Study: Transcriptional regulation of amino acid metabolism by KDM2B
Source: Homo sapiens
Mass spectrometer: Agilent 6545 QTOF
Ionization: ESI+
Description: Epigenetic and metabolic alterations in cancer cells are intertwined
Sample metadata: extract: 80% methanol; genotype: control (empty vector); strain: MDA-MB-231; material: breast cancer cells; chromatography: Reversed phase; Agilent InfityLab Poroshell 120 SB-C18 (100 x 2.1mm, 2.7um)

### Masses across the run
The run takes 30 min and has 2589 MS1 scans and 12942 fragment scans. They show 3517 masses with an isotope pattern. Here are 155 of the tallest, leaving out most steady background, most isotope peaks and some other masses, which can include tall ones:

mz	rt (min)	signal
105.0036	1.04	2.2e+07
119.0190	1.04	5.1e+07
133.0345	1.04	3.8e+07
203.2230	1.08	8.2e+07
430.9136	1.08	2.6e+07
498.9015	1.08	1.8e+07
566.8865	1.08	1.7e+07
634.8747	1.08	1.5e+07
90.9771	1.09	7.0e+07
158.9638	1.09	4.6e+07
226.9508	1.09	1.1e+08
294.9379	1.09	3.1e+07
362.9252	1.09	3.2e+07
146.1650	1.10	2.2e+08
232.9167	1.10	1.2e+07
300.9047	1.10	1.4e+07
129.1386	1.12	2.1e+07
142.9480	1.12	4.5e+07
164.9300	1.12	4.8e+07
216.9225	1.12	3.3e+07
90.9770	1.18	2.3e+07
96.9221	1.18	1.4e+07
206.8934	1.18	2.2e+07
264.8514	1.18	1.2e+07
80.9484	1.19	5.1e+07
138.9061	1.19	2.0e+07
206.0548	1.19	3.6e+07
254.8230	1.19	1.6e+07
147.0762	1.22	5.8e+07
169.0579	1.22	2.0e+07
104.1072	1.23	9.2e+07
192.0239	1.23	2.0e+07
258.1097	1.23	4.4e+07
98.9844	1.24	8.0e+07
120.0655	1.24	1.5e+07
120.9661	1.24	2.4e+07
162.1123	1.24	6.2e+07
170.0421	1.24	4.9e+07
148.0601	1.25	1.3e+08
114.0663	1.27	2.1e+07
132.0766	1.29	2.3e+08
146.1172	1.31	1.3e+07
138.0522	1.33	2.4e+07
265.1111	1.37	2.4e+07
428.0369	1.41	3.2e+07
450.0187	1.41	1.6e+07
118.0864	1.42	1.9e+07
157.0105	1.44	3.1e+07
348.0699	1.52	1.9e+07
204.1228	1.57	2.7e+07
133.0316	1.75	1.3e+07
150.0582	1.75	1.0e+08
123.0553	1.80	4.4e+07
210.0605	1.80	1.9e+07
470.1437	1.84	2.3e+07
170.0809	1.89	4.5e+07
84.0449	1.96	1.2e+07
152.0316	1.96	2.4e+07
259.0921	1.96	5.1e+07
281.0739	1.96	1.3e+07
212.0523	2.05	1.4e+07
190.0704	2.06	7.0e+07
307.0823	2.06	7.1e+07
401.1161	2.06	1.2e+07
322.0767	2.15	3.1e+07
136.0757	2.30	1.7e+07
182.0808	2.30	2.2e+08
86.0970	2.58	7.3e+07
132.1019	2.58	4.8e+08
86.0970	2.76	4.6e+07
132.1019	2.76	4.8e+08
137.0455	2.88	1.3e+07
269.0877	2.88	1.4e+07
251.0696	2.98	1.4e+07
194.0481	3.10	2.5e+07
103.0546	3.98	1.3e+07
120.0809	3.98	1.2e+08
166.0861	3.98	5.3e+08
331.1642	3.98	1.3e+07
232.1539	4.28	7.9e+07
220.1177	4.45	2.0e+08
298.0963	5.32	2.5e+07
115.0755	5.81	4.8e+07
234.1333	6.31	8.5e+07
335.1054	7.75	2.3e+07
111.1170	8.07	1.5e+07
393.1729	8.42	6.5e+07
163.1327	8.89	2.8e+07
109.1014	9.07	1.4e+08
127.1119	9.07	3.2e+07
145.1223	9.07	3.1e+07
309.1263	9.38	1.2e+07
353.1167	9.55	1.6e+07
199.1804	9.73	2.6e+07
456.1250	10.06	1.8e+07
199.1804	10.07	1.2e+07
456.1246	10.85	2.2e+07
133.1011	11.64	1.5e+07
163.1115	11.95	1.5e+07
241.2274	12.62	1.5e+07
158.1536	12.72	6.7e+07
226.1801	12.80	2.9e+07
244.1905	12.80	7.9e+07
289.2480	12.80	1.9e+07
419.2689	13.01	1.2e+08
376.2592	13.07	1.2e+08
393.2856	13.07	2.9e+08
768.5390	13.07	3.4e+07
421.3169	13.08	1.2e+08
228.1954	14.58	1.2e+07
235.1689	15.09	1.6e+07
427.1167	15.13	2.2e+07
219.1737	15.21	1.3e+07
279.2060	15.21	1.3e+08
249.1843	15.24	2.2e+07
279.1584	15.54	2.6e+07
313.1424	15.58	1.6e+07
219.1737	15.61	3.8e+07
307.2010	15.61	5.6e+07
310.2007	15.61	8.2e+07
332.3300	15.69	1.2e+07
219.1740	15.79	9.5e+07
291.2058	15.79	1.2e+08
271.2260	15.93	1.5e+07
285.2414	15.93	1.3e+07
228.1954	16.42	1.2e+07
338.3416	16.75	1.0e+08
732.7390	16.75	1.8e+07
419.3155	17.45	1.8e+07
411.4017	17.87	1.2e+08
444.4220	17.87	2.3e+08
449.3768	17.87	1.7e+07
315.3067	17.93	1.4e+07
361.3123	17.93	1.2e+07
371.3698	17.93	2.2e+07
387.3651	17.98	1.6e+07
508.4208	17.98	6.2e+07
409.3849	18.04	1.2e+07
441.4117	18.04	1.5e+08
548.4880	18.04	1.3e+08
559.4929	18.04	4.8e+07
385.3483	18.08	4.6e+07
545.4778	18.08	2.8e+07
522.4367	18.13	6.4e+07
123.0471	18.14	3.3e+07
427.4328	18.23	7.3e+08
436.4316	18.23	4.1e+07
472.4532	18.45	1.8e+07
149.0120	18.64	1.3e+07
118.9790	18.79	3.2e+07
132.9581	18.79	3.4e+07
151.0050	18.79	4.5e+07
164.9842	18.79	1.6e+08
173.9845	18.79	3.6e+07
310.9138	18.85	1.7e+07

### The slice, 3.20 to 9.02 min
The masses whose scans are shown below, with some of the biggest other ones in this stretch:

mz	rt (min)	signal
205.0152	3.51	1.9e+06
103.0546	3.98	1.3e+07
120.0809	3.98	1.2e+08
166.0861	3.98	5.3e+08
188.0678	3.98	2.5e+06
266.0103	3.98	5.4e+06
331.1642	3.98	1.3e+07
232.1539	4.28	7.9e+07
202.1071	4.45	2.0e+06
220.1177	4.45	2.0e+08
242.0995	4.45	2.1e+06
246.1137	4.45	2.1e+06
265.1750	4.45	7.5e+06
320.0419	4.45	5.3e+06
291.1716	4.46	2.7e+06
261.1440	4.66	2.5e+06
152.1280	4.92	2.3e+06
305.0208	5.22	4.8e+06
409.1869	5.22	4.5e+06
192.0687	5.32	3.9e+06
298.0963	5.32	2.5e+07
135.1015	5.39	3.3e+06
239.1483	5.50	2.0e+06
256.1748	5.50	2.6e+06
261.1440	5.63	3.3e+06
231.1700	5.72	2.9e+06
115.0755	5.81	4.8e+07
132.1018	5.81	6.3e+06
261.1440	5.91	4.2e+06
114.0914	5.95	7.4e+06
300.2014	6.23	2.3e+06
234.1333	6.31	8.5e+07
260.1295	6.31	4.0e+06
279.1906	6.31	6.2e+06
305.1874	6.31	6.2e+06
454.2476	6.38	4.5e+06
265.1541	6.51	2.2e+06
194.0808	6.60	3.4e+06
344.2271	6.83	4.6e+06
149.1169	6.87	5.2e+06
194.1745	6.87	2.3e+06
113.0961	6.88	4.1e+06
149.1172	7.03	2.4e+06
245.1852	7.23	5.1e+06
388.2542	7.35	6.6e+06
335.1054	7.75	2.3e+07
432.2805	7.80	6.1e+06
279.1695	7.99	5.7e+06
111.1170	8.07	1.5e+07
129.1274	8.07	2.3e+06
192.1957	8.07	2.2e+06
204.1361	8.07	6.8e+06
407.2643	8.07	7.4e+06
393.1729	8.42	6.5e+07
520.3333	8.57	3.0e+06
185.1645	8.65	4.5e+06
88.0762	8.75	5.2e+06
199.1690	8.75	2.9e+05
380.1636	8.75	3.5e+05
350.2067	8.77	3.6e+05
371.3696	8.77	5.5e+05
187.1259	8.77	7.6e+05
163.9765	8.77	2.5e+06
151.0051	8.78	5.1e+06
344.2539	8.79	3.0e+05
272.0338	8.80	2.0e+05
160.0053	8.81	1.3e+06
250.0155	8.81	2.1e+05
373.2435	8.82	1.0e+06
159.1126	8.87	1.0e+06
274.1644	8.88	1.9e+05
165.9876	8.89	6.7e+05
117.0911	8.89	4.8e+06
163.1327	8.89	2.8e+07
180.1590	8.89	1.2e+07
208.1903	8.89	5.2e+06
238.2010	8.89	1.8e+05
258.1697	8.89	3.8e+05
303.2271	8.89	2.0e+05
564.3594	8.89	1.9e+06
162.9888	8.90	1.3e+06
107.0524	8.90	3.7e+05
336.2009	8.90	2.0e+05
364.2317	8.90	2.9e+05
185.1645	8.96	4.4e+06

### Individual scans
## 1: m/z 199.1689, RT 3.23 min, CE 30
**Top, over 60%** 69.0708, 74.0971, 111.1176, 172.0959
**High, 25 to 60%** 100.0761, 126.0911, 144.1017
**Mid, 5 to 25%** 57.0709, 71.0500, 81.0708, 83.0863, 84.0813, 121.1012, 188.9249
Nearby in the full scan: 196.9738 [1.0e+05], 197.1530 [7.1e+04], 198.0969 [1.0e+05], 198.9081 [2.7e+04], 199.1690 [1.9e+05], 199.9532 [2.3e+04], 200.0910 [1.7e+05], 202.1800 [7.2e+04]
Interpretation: By mass alone: 111.1176 C8H15+, 83.0863 C6H11+, 71.0500 C4H7O+.

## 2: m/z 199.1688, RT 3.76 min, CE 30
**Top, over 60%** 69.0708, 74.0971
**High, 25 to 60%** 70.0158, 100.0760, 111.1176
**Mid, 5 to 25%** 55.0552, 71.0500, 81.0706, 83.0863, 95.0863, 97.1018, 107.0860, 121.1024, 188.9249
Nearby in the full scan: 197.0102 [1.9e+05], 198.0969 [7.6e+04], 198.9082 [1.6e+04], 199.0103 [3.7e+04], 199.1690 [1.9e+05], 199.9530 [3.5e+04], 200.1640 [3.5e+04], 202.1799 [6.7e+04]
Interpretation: C12H23O2+; most likely C12H22O2 as [M+H]+. No structure assigned.
Annotated peaks: 121.1024 = C9H13+ | 111.1176 = C8H15+ (loss of C4H8O2) | 107.0860 = C8H11+ | 97.1018 = C7H13+ | 95.0863 = C7H11+ | 83.0863 = C6H11+ | 81.0706 = C6H9+ | 71.0500 = C4H7O+ | 69.0708 = C5H9+ | 55.0552 = C4H7+

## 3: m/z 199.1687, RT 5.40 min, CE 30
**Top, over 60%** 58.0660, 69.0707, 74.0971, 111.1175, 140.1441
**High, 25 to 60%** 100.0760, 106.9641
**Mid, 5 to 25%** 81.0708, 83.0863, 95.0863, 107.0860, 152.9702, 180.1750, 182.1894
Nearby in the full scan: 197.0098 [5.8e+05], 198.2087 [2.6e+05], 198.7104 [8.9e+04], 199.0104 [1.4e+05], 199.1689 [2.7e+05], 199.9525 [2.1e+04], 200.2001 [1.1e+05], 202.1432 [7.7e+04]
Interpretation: Composition C12H23O2+; not identified further. Some main peaks are unassigned, so the spectrum may be mixed.

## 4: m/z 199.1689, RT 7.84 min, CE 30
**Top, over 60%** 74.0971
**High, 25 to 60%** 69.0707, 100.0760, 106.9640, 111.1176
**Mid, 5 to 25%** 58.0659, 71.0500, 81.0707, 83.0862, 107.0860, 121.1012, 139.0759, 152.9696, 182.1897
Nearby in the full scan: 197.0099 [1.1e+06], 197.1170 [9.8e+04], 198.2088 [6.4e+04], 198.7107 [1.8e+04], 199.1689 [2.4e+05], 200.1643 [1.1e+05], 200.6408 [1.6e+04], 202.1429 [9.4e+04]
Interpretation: C12H23O2+; most likely C12H22O2 as [M+H]+. No structure assigned.

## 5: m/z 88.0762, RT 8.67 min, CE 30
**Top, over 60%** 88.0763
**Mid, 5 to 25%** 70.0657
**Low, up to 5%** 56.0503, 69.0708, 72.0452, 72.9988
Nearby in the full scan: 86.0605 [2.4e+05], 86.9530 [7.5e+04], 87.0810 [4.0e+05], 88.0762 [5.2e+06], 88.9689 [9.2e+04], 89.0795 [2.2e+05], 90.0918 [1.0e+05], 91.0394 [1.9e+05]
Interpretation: Composition C4H10NO+; not identified further.
Candidates, with the chance of each: Diethanolamine, OCCNCCO as [M+H-H2O]+, p=28% | 1,2-dimethylaziridin-2-ol, CN1CC1(C)O as [M+H]+, p=5% | 2-(1-Aziridinyl)ethanol, OCCN1CC1 as [M+H]+, p=4% | other, p=63%
Annotated peaks: 88.0763 = C4H10NO+ precursor | 70.0657 = C4H8N+ (loss of H2O)

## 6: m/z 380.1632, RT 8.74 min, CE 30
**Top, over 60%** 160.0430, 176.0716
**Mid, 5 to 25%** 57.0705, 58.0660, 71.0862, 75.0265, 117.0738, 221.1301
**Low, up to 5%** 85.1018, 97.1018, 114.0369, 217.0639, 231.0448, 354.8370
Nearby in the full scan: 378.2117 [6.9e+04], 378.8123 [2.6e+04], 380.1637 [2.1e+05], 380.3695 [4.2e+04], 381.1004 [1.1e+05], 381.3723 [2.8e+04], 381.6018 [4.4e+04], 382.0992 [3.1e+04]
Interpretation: Candidate ion formulas, none certain: C18H26N3O4S+ 0.70. If right, neutral C18H25N3O4S, [M+H]+. Under C18H26N3O4S+: assigned ions: 231.0448 C8H11N2O4S+, 221.1301 C12H17N2O2+, 176.0716 C10H10NO2+, 160.0430 C6H10NO2S+, 117.0738 C6H13S+, 114.0369 C5H8NS+, 85.1018 C6H13+, 75.0265 C3H7S+, 71.0862 C5H11+, 58.0660 C3H8N+, 57.0705 C4H9+.

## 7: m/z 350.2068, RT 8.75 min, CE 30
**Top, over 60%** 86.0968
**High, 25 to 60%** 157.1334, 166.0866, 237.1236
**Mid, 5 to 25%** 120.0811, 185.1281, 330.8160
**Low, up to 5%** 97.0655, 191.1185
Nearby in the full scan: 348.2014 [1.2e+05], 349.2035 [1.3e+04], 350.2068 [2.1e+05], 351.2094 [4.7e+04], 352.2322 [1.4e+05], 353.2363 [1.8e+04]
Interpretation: [M+H]+ of C18H27N3O4; probably Ile-Ala-Phe, CCC(C)C(N)C(=O)NC(C)C(=O)NC(Cc1ccccc1)C(=O)O or a near isomer. Likely class: Polypeptides.
Annotated peaks: 237.1236 = C12H17N2O3+ | 191.1185 = C11H15N2O+ | 166.0866 = C9H12NO2+ | 157.1334 = C8H17N2O+ | 120.0811 = C8H10N+ | 86.0968 = C5H12N+

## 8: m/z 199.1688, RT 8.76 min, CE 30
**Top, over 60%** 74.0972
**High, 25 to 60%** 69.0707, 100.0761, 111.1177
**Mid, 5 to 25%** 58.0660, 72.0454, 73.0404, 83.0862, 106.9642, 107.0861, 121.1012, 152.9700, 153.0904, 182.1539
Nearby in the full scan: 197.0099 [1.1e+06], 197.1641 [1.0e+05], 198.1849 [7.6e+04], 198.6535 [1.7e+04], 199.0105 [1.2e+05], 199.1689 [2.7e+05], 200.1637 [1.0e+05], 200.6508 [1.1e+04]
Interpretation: Best ion formula, uncertain: C12H23O2+. This spectrum alone may not be enough to confirm it.

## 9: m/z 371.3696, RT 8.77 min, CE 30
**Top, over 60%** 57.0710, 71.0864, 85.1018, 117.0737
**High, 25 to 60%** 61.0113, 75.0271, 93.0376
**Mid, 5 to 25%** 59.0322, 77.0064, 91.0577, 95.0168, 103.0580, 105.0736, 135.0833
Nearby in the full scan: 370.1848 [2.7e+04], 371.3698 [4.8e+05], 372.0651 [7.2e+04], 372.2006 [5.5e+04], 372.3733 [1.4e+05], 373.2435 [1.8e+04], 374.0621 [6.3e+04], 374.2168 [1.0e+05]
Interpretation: By mass alone: 85.1018 C6H13+.

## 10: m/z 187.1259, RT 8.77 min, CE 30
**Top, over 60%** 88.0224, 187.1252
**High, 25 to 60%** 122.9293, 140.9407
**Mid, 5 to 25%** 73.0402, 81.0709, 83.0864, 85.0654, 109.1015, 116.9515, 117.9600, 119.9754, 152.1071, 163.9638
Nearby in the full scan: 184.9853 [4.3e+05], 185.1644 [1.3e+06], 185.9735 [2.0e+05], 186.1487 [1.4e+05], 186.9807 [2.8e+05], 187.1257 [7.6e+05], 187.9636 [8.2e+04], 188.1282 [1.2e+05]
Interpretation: By mass alone: 109.1015 C8H13+.

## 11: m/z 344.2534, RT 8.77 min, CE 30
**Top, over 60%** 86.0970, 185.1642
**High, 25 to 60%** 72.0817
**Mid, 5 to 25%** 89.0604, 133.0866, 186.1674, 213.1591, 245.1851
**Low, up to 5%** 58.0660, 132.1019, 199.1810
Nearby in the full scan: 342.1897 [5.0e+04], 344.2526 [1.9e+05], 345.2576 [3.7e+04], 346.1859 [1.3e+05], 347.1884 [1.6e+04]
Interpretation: Composition C17H34N3O4+; not identified further. Likely class: Polypeptides.
Annotated peaks: 86.0970 = C5H12N+ | 72.0817 = C4H10N+ | 58.0660 = C3H8N+

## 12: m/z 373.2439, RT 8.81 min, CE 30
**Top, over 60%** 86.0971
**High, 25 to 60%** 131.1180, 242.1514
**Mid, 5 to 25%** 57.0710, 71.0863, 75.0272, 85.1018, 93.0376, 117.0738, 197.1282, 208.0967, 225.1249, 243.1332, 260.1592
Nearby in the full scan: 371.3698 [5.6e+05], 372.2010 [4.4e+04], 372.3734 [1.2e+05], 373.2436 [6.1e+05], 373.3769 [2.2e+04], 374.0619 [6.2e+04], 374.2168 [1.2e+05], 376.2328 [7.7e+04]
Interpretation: C17H33N4O5+; most likely C17H32N4O5 as [M+H]+. No structure assigned.
Annotated peaks: 242.1514 = C11H20N3O3+ | 225.1249 = C11H17N2O3+ | 131.1180 = C6H15N2O+ | 86.0971 = C5H12N+ | 85.1018 = C6H13+ | 71.0863 = C5H11+ | 57.0710 = C4H9+

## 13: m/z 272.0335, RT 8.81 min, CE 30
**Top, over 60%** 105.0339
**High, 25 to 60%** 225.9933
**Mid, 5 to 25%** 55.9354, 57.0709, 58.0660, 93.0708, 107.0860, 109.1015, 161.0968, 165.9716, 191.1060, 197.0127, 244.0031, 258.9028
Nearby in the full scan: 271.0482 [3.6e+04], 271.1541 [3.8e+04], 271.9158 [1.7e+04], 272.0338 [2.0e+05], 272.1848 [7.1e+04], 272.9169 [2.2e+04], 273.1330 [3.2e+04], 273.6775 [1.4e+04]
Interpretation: Precursor loses C2H4 to 244.0031, C2H6O to 225.9933. By mass alone: 107.0860 C8H11+.

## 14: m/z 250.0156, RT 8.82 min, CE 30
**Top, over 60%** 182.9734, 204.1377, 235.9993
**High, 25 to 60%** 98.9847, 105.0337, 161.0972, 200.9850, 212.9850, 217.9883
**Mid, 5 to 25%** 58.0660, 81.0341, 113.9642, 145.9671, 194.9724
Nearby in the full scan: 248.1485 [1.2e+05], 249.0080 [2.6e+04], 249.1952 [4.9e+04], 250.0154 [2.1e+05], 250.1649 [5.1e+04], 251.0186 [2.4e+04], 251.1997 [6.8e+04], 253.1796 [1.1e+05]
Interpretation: By mass alone: 81.0341 C5H5O+.

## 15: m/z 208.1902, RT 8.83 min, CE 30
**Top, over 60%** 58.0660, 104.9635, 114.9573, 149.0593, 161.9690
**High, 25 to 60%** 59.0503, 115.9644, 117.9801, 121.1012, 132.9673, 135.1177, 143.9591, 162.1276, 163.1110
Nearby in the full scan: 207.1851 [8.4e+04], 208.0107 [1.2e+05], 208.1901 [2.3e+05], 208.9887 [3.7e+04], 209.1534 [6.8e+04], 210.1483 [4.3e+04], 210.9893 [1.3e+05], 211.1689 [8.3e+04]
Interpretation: Best ion formula, uncertain: C10H26NO3+. This spectrum alone may not be enough to confirm it. Some main peaks are unassigned, so the spectrum may be mixed.

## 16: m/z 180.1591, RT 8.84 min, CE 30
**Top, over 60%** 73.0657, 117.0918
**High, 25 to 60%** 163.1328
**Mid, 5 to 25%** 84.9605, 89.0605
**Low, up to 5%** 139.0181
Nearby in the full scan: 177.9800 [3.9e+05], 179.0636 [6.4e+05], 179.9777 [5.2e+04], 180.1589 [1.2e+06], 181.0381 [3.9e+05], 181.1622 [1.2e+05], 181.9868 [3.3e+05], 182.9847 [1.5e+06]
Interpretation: Likely Diethylene glycol diethyl ether, CCOCCOCCOCC (C8H18O3, [M+NH4]+). Likely class: Organooxygen compounds.
Candidates for C8H18O3 [M+NH4]+, with the chance of each: Diethylene glycol diethyl ether, CCOCCOCCOCC, p=75% | other, p=25%
Annotated peaks: 163.1328 = C8H19O3+ (loss of NH3) | 117.0918 = C6H13O2+ | 89.0605 = C4H9O2+ | 73.0657 = C4H9O+

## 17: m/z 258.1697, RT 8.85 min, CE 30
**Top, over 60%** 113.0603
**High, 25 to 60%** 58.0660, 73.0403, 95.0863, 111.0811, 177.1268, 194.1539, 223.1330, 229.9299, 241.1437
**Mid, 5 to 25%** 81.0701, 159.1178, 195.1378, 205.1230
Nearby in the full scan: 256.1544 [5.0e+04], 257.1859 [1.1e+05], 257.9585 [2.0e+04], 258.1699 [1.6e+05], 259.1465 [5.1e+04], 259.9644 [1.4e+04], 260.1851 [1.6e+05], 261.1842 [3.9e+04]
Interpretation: Composition C13H24NO4+; not identified further.
Annotated peaks: 241.1437 = C13H21O4+ (loss of NH3) | 223.1330 = C13H19O3+ (loss of H2O + NH3) | 205.1230 = C13H17O2+ (loss of 2 H2O + NH3) | 195.1378 = C12H19O2+ (loss of CH5NO2) | 194.1539 = C12H20NO+ (loss of CH2O2 + H2O) | 159.1178 = C12H15+ | 113.0603 = C6H9O2+ | 111.0811 = C7H11O+ | 95.0863 = C7H11+ | 81.0701 = C6H9+

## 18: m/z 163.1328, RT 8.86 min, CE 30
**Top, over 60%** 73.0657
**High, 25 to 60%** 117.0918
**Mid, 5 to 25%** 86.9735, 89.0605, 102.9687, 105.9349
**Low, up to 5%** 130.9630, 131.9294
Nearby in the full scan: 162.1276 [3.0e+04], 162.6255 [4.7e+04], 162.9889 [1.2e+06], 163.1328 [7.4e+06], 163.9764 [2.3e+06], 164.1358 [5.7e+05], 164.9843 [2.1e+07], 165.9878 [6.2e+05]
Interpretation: Elutes with scan 16, and together they fit one molecule, C8H18O3, as [M+NH4]+ there and [M+H]+ here. Likely Diethylene glycol diethyl ether, CCOCCOCCOCC (C8H18O3, [M+H]+). Likely class: Organooxygen compounds.
Candidates for C8H18O3 [M+H]+, with the chance of each: Diethylene glycol diethyl ether, CCOCCOCCOCC, p=77% | other, p=23%
Annotated peaks: 117.0918 = C6H13O2+ (loss of C2H6O) | 89.0605 = C4H9O2+ (loss of C4H10O) | 73.0657 = C4H9O+ (loss of C4H10O2)

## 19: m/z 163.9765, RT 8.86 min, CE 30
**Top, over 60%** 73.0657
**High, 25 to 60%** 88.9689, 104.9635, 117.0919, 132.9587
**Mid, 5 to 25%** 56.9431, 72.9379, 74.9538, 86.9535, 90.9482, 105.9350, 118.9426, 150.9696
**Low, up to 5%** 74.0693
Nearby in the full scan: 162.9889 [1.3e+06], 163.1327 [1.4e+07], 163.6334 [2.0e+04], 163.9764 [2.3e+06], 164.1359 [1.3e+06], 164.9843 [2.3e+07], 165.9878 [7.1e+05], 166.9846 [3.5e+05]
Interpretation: Likely inorganic or metal-containing ion.

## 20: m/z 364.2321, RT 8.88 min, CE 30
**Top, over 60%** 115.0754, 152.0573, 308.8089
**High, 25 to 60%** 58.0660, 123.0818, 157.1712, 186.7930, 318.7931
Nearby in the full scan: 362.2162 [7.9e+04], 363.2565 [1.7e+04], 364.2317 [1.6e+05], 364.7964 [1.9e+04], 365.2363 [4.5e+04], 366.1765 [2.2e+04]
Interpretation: Best ion formula, uncertain: C17H34NO7+. Another ion of the same compound would help confirm this. Some main peaks are unassigned, so the spectrum may be mixed.

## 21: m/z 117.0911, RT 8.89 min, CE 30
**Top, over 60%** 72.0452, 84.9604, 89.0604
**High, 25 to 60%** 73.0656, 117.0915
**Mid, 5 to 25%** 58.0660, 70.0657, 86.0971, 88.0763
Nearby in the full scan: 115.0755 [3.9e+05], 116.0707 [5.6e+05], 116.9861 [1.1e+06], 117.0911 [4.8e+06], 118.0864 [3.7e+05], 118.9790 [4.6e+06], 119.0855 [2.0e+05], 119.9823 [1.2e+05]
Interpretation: Comes out with scan 16, which has this ion among its fragments, so it may be a piece broken off in the ion source. Going by this scan only: Precursor loses C2H4 to 89.0604. By mass alone: 89.0604 C4H9O2+, 88.0763 C4H10NO+, 73.0656 C4H9O+, 72.0452 C3H6NO+, 70.0657 C4H8N+. Commonly read as 89.0604 (polyethylene glycol unit), though other structures fit.

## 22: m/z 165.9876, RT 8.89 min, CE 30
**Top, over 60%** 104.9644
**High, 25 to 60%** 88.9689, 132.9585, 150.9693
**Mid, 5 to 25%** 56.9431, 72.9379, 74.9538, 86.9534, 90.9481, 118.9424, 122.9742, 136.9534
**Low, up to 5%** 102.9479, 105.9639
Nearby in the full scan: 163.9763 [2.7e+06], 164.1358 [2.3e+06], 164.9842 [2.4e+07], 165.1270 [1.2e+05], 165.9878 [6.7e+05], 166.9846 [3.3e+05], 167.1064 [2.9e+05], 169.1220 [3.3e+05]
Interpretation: Likely inorganic or metal-containing ion.

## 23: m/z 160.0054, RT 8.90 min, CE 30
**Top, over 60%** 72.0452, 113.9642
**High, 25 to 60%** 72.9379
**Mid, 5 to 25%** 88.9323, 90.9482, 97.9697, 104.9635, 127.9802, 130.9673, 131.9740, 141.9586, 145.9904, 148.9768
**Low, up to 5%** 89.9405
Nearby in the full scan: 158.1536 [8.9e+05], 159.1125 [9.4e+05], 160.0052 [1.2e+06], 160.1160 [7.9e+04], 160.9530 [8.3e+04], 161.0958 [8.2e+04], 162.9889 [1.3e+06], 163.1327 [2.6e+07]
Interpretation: Likely inorganic or metal-containing ion.

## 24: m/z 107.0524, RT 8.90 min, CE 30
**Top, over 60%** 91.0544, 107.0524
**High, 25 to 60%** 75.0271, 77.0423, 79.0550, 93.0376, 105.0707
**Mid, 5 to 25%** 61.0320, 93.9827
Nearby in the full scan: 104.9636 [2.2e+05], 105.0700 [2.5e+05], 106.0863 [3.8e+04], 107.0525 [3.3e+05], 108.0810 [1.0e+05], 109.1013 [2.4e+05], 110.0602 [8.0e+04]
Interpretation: C4H11OS+; most likely C4H10OS as [M+H]+. No structure assigned.

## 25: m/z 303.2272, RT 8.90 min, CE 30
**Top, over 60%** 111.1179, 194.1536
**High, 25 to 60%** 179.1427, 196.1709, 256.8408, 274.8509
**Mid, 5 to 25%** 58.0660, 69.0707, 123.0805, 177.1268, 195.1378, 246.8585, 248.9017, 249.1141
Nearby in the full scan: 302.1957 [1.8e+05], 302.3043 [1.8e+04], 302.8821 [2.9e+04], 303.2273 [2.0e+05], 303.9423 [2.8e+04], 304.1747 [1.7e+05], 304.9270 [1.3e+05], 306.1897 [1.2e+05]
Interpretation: No confident match or formula.

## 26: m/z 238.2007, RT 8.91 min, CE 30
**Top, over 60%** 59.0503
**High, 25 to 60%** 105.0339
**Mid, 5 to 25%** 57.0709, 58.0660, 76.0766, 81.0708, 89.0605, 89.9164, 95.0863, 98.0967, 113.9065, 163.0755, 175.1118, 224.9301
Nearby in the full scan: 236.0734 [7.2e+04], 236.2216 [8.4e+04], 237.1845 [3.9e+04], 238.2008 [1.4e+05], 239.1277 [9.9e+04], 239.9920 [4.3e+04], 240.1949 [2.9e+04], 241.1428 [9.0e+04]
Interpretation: Best ion formula, uncertain: C11H28NO4+.
Annotated peaks: 98.0967 = C6H12N+ | 95.0863 = C7H11+ | 89.0605 = C4H9O2+ | 81.0708 = C6H9+ | 76.0766 = C3H10NO+ | 59.0503 = C3H7O+ | 58.0660 = C3H8N+ | 57.0709 = C4H9+

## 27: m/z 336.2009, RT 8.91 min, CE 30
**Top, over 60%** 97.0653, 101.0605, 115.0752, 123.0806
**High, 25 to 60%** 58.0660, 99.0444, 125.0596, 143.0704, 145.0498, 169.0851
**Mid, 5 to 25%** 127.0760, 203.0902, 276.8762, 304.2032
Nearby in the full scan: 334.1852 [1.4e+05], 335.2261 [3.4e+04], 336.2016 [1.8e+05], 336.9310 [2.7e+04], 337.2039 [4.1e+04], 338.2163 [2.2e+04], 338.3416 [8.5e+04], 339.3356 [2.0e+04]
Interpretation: Composition C15H30NO7+; not identified further.
Annotated peaks: 145.0498 = C6H9O4+ | 143.0704 = C7H11O3+ | 127.0760 = C7H11O2+ | 125.0596 = C7H9O2+ | 123.0806 = C8H11O+ | 115.0752 = C6H11O2+ | 101.0605 = C5H9O2+ | 99.0444 = C5H7O2+ | 97.0653 = C6H9O+

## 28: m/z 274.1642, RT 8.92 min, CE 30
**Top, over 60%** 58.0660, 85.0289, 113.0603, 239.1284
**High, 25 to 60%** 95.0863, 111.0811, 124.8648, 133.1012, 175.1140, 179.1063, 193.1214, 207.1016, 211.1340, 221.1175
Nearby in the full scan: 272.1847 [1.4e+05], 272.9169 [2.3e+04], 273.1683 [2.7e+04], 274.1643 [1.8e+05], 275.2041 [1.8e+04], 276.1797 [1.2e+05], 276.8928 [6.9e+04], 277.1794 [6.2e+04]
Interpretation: Composition C13H24NO5+; not identified further.
Annotated peaks: 239.1284 = C13H19O4+ (loss of H2O + NH3) | 221.1175 = C13H17O3+ (loss of 2 H2O + NH3) | 211.1340 = C12H19O3+ (loss of CH5NO2) | 207.1016 = C12H15O3+ | 133.1012 = C10H13+ | 113.0603 = C6H9O2+ | 111.0811 = C7H11O+ | 95.0863 = C7H11+ | 85.0289 = C4H5O2+

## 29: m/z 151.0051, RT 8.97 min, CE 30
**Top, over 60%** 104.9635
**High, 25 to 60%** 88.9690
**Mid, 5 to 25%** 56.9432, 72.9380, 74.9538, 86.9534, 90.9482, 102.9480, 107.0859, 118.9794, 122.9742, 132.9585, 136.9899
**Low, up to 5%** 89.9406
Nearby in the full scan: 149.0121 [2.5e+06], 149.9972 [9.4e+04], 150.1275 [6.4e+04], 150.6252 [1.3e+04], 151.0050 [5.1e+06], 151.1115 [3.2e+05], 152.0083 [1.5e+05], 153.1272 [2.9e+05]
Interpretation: Likely inorganic or metal-containing ion.

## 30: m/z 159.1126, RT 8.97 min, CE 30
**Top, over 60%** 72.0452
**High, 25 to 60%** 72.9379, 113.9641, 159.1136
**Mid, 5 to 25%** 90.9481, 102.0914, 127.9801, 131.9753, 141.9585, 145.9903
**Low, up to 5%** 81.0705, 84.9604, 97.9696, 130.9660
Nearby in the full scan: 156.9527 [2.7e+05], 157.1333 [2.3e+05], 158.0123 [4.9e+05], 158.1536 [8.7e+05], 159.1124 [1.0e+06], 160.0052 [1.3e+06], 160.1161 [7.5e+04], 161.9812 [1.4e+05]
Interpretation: C7H15N2O2+; most likely C7H14N2O2 as [M+H]+. No structure assigned.
Candidates for C7H14N2O2 [M+H]+, with the chance of each: N,N-dimethylmorpholine-4-carboxamide, CN(C)C(=O)N1CCOCC1, p=10% | other, p=90%
Annotated peaks: 159.1136 = C7H15N2O2+ precursor | 102.0914 = C5H12NO+ (loss of C2H3NO) | 81.0705 = C6H9+ (loss of CH6N2O2) | 72.0452 = C3H6NO+ (loss of C4H9NO)

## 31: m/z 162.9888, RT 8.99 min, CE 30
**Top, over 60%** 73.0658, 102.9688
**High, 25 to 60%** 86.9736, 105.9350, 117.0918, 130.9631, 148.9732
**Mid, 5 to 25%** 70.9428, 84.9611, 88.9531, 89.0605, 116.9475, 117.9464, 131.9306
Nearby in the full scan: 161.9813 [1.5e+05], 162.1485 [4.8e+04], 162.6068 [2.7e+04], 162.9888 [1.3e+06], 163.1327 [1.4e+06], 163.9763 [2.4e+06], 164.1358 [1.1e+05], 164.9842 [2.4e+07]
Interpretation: Likely inorganic or metal-containing ion. The spectrum may be mixed.

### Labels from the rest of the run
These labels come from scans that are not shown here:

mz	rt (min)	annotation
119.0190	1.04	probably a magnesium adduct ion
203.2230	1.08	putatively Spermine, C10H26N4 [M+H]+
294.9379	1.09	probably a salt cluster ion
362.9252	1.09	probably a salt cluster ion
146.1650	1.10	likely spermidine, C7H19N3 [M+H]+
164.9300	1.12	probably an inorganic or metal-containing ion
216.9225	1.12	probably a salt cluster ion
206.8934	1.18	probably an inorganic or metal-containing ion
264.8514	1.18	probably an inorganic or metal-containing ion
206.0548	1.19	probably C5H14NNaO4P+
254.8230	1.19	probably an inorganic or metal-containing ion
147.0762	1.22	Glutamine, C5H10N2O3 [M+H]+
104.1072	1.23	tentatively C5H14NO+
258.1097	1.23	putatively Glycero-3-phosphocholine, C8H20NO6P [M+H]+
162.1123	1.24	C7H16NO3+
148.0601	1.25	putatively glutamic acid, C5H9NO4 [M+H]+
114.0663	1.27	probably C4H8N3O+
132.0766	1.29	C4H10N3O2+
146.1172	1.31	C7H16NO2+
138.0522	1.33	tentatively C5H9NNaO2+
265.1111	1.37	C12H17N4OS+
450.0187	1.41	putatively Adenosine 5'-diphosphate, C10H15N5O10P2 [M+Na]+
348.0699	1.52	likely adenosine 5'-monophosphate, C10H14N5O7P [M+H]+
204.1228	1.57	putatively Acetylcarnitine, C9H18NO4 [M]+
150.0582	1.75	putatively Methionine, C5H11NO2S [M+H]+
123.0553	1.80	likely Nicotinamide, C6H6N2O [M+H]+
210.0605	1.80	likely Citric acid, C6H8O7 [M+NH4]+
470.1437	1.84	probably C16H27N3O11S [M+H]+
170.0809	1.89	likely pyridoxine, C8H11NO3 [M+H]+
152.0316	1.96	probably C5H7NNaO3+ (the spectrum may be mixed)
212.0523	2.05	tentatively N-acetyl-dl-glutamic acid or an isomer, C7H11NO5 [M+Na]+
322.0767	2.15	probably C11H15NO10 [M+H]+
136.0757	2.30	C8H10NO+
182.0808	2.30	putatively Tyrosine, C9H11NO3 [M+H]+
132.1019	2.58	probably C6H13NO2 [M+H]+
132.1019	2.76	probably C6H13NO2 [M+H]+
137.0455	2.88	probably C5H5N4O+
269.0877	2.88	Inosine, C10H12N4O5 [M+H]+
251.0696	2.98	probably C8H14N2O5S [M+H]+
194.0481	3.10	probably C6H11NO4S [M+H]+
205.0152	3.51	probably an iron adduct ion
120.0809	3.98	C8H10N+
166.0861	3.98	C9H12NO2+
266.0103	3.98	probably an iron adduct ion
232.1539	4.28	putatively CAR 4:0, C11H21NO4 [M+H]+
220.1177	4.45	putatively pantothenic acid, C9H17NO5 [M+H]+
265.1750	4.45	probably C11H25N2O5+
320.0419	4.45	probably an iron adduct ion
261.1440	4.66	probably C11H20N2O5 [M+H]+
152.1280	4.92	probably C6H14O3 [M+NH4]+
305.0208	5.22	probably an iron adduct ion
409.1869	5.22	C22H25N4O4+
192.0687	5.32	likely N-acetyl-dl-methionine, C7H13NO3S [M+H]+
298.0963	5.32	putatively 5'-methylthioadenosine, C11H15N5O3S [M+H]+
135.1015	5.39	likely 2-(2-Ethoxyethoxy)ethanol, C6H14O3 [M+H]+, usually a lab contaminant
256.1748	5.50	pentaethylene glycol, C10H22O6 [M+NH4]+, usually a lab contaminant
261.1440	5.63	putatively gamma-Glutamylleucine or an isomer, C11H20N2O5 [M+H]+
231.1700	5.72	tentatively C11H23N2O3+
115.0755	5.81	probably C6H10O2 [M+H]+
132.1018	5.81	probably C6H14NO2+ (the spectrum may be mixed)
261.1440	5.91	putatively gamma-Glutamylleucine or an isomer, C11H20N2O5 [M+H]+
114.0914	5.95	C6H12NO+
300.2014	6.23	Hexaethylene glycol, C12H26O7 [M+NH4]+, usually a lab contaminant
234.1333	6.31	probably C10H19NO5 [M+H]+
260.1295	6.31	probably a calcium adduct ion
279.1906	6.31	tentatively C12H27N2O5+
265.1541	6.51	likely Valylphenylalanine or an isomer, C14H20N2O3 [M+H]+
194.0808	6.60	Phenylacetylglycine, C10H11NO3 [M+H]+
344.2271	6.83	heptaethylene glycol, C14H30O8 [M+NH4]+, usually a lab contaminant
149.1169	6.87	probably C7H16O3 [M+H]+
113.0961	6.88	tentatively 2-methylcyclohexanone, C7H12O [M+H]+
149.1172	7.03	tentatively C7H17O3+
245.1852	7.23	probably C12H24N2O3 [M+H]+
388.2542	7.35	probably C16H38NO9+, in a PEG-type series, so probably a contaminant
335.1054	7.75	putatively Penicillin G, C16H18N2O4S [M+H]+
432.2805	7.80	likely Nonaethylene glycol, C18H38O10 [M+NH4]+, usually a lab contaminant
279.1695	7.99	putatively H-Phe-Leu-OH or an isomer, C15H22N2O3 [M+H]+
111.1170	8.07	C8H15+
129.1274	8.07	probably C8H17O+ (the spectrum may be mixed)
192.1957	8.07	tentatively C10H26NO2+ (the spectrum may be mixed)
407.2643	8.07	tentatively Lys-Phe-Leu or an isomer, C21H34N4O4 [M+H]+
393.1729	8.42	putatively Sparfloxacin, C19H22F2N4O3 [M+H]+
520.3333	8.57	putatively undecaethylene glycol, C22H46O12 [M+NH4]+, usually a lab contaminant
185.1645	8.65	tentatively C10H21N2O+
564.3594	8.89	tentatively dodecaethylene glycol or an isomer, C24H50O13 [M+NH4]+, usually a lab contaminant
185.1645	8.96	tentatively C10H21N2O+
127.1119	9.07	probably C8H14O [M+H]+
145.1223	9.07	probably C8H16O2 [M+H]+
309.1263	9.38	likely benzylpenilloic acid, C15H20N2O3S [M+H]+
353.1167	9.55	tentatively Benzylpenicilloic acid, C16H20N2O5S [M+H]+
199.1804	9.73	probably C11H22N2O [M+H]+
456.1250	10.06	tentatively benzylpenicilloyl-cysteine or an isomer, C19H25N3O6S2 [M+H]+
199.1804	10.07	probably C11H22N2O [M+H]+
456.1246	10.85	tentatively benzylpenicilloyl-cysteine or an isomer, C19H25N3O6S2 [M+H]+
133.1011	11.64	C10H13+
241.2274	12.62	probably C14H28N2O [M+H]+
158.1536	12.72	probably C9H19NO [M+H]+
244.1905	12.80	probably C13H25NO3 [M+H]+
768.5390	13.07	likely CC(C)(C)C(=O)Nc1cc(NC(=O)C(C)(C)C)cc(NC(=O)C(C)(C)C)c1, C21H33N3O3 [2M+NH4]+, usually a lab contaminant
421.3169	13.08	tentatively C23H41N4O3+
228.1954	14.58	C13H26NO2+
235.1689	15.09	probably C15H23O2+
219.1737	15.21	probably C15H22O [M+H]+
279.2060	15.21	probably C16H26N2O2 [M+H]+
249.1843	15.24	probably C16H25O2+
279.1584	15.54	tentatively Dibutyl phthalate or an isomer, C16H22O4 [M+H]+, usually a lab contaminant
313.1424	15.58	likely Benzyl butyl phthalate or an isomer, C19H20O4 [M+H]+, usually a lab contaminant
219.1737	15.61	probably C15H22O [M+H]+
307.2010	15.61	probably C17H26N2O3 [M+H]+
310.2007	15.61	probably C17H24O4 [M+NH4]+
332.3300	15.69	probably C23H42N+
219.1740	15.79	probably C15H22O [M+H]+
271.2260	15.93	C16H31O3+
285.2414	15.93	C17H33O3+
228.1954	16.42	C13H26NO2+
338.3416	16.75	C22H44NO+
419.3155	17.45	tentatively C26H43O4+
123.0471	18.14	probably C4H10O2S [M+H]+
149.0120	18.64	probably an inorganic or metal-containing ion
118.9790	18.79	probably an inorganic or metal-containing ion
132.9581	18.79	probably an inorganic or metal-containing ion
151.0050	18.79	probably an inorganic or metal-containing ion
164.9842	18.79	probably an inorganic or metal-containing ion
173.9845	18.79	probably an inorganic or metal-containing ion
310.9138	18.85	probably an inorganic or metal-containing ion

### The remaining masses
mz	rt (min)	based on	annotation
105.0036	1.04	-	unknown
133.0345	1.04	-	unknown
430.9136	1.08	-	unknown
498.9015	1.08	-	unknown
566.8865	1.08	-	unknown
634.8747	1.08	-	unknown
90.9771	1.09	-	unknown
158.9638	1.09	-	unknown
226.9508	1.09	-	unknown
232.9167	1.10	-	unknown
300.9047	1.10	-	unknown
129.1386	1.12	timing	probably [M+H-NH3]+ of the molecule that gives 146.1650 (likely spermidine)
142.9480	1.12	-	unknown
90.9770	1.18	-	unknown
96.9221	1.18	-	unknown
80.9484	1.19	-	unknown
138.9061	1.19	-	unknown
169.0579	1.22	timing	probably [M+Na]+ of the molecule that gives 147.0762 (Glutamine)
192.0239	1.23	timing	probably [M+2Na-H]+ of the molecule that gives 148.0601 (putatively glutamic acid)
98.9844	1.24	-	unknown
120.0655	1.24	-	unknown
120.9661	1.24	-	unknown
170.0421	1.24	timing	probably [M+Na]+ of the molecule that gives 148.0601 (putatively glutamic acid)
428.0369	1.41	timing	probably [M+H]+ of the molecule that gives 450.0187 (putatively Adenosine 5'-diphosphate)
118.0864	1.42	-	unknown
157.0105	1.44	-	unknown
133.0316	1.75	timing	probably [M+H-NH3]+ of the molecule that gives 150.0582 (putatively Methionine)
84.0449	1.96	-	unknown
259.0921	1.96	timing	probably [2M+H]+ of the molecule that gives 152.0316 (C5H7NO3)
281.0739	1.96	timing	probably [2M+Na]+ of the molecule that gives 152.0316 (C5H7NO3)
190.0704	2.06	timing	probably [M+H]+ of the molecule that gives 212.0523 (tentatively N-acetyl-dl-glutamic acid or an isomer)
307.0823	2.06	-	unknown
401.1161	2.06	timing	probably [2M+Na]+ of the molecule that gives 212.0523 (tentatively N-acetyl-dl-glutamic acid or an isomer)
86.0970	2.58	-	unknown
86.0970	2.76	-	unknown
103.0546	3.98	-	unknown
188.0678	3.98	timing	probably [M+Na]+ of the molecule that gives 166.0861 (C9H11NO2)
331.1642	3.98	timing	probably [2M+H]+ of the molecule that gives 166.0861 (C9H11NO2)
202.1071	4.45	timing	probably [M+H-H2O]+ of the molecule that gives 220.1177 (putatively pantothenic acid)
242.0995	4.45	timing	probably [M+Na]+ of the molecule that gives 220.1177 (putatively pantothenic acid)
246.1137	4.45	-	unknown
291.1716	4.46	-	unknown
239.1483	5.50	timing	probably [M+H]+ of the molecule that gives 256.1748 (pentaethylene glycol), usually a lab contaminant
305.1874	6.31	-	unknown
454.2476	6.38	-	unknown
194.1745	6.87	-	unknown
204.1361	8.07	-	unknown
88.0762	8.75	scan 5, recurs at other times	C4H10NO+ (perhaps background, or a peak's tail)
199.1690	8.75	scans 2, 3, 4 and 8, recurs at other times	probably C12H22O2 [M+H]+ (perhaps background, or a peak's tail)
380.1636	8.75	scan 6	unknown
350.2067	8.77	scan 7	likely Ile-Ala-Phe or an isomer, C18H27N3O4 [M+H]+
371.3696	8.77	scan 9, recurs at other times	unknown (perhaps background, or a peak's tail)
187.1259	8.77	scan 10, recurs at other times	unknown (perhaps background, or a peak's tail)
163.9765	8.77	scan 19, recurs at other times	probably an inorganic or metal-containing ion (perhaps background, or a peak's tail)
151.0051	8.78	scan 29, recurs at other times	probably an inorganic or metal-containing ion (perhaps background, or a peak's tail)
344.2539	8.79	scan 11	C17H34N3O4+
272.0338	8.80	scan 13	unknown
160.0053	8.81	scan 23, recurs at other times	probably an inorganic or metal-containing ion (perhaps background, or a peak's tail)
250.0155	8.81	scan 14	unknown
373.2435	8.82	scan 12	probably C17H32N4O5 [M+H]+
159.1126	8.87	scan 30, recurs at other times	probably C7H14N2O2 [M+H]+ (perhaps background, or a peak's tail)
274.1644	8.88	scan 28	C13H24NO5+
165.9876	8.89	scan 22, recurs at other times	probably an inorganic or metal-containing ion (perhaps background, or a peak's tail)
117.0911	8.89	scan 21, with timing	probably an in-source fragment of the molecule that gives 163.1327 (likely Diethylene glycol diethyl ether), usually a lab contaminant
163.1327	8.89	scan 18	likely Diethylene glycol diethyl ether, C8H18O3 [M+H]+, usually a lab contaminant
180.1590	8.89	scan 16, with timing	probably [M+NH4]+ of the molecule that gives 163.1327 (likely Diethylene glycol diethyl ether), usually a lab contaminant
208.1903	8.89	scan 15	tentatively C10H26NO3+ (the spectrum may be mixed)
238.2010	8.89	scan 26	tentatively C11H28NO4+
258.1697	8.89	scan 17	C13H24NO4+
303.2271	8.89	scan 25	unknown
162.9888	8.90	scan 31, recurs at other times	probably an inorganic or metal-containing ion (perhaps background, or a peak's tail)
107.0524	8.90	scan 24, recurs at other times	probably C4H10OS [M+H]+ (perhaps background, or a peak's tail)
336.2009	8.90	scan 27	C15H30NO7+
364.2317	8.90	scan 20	tentatively C17H34NO7+ (the spectrum may be mixed)
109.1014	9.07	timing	probably [M+H-2H2O]+ of the molecule that gives 145.1223 (C8H16O2)
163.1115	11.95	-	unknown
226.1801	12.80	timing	probably [M+H-H2O]+ of the molecule that gives 244.1905 (C13H25NO3)
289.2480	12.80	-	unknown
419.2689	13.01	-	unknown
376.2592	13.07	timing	probably [M+H]+ of the molecule that gives 768.5390 (C21H33N3O3), usually a lab contaminant
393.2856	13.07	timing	probably [M+NH4]+ of the molecule that gives 768.5390 (C21H33N3O3), usually a lab contaminant
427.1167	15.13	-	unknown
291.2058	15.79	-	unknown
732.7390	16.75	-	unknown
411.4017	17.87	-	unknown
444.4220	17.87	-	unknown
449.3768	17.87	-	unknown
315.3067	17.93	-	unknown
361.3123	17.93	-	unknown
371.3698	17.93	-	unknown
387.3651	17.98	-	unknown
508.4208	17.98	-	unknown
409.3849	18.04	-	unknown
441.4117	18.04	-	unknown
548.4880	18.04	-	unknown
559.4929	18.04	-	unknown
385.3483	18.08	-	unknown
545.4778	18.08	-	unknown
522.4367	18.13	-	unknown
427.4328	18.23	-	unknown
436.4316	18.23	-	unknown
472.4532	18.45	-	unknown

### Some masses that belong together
- At 1.10 min, 2 masses probably come from one molecule, likely spermidine (C7H19N3): 146.1650 [M+H]+ and 129.1386 [M+H-NH3]+.
- At 1.22 min, 2 masses probably come from one molecule, Glutamine (C5H10N2O3): 147.0762 [M+H]+ and 169.0579 [M+Na]+.
- At 1.25 min, 3 masses probably come from one molecule, putatively glutamic acid (C5H9NO4): 148.0601 [M+H]+, 170.0421 [M+Na]+ and 192.0239 [M+2Na-H]+.
- At 1.41 min, 2 masses probably come from one molecule, putatively Adenosine 5'-diphosphate (C10H15N5O10P2): 450.0187 [M+Na]+ and 428.0369 [M+H]+.
- At 1.75 min, 2 masses probably come from one molecule, putatively Methionine (C5H11NO2S): 150.0582 [M+H]+ and 133.0316 [M+H-NH3]+.
- At 1.96 min, 3 masses probably come from one molecule, C5H7NO3: 152.0316 [M+Na]+, 259.0921 [2M+H]+ and 281.0739 [2M+Na]+.
- At 2.05 min, 3 masses probably come from one molecule, tentatively N-acetyl-dl-glutamic acid or an isomer (C7H11NO5): 212.0523 [M+Na]+, 190.0704 [M+H]+ and 401.1161 [2M+Na]+.
- At 3.98 min, 3 masses probably come from one molecule, C9H11NO2: 166.0861 [M+H]+, 188.0678 [M+Na]+ and 331.1642 [2M+H]+.
- At 4.45 min, 3 masses probably come from one molecule, putatively pantothenic acid (C9H17NO5): 220.1177 [M+H]+, 242.0995 [M+Na]+ and 202.1071 [M+H-H2O]+.
- At 5.50 min, 2 masses probably come from one molecule, pentaethylene glycol (C10H22O6), usually a lab contaminant: 256.1748 [M+NH4]+ and 239.1483 [M+H]+.
- At 8.89 min, 3 masses probably come from one molecule, likely Diethylene glycol diethyl ether (C8H18O3), usually a lab contaminant: 163.1327 [M+H]+, 180.1590 [M+NH4]+ and 117.0911 fragment.
- At 9.07 min, 2 masses probably come from one molecule, C8H16O2: 145.1223 [M+H]+ and 109.1014 [M+H-2H2O]+.
- At 12.80 min, 2 masses probably come from one molecule, C13H25NO3: 244.1905 [M+H]+ and 226.1801 [M+H-H2O]+.
- At 13.07 min, 3 masses probably come from one molecule, likely CC(C)(C)C(=O)Nc1cc(NC(=O)C(C)(C)C)cc(NC(=O)C(C)(C)C)c1 (C21H33N3O3), usually a lab contaminant: 768.5390 [2M+NH4]+, 376.2592 [M+H]+ and 393.2856 [M+NH4]+.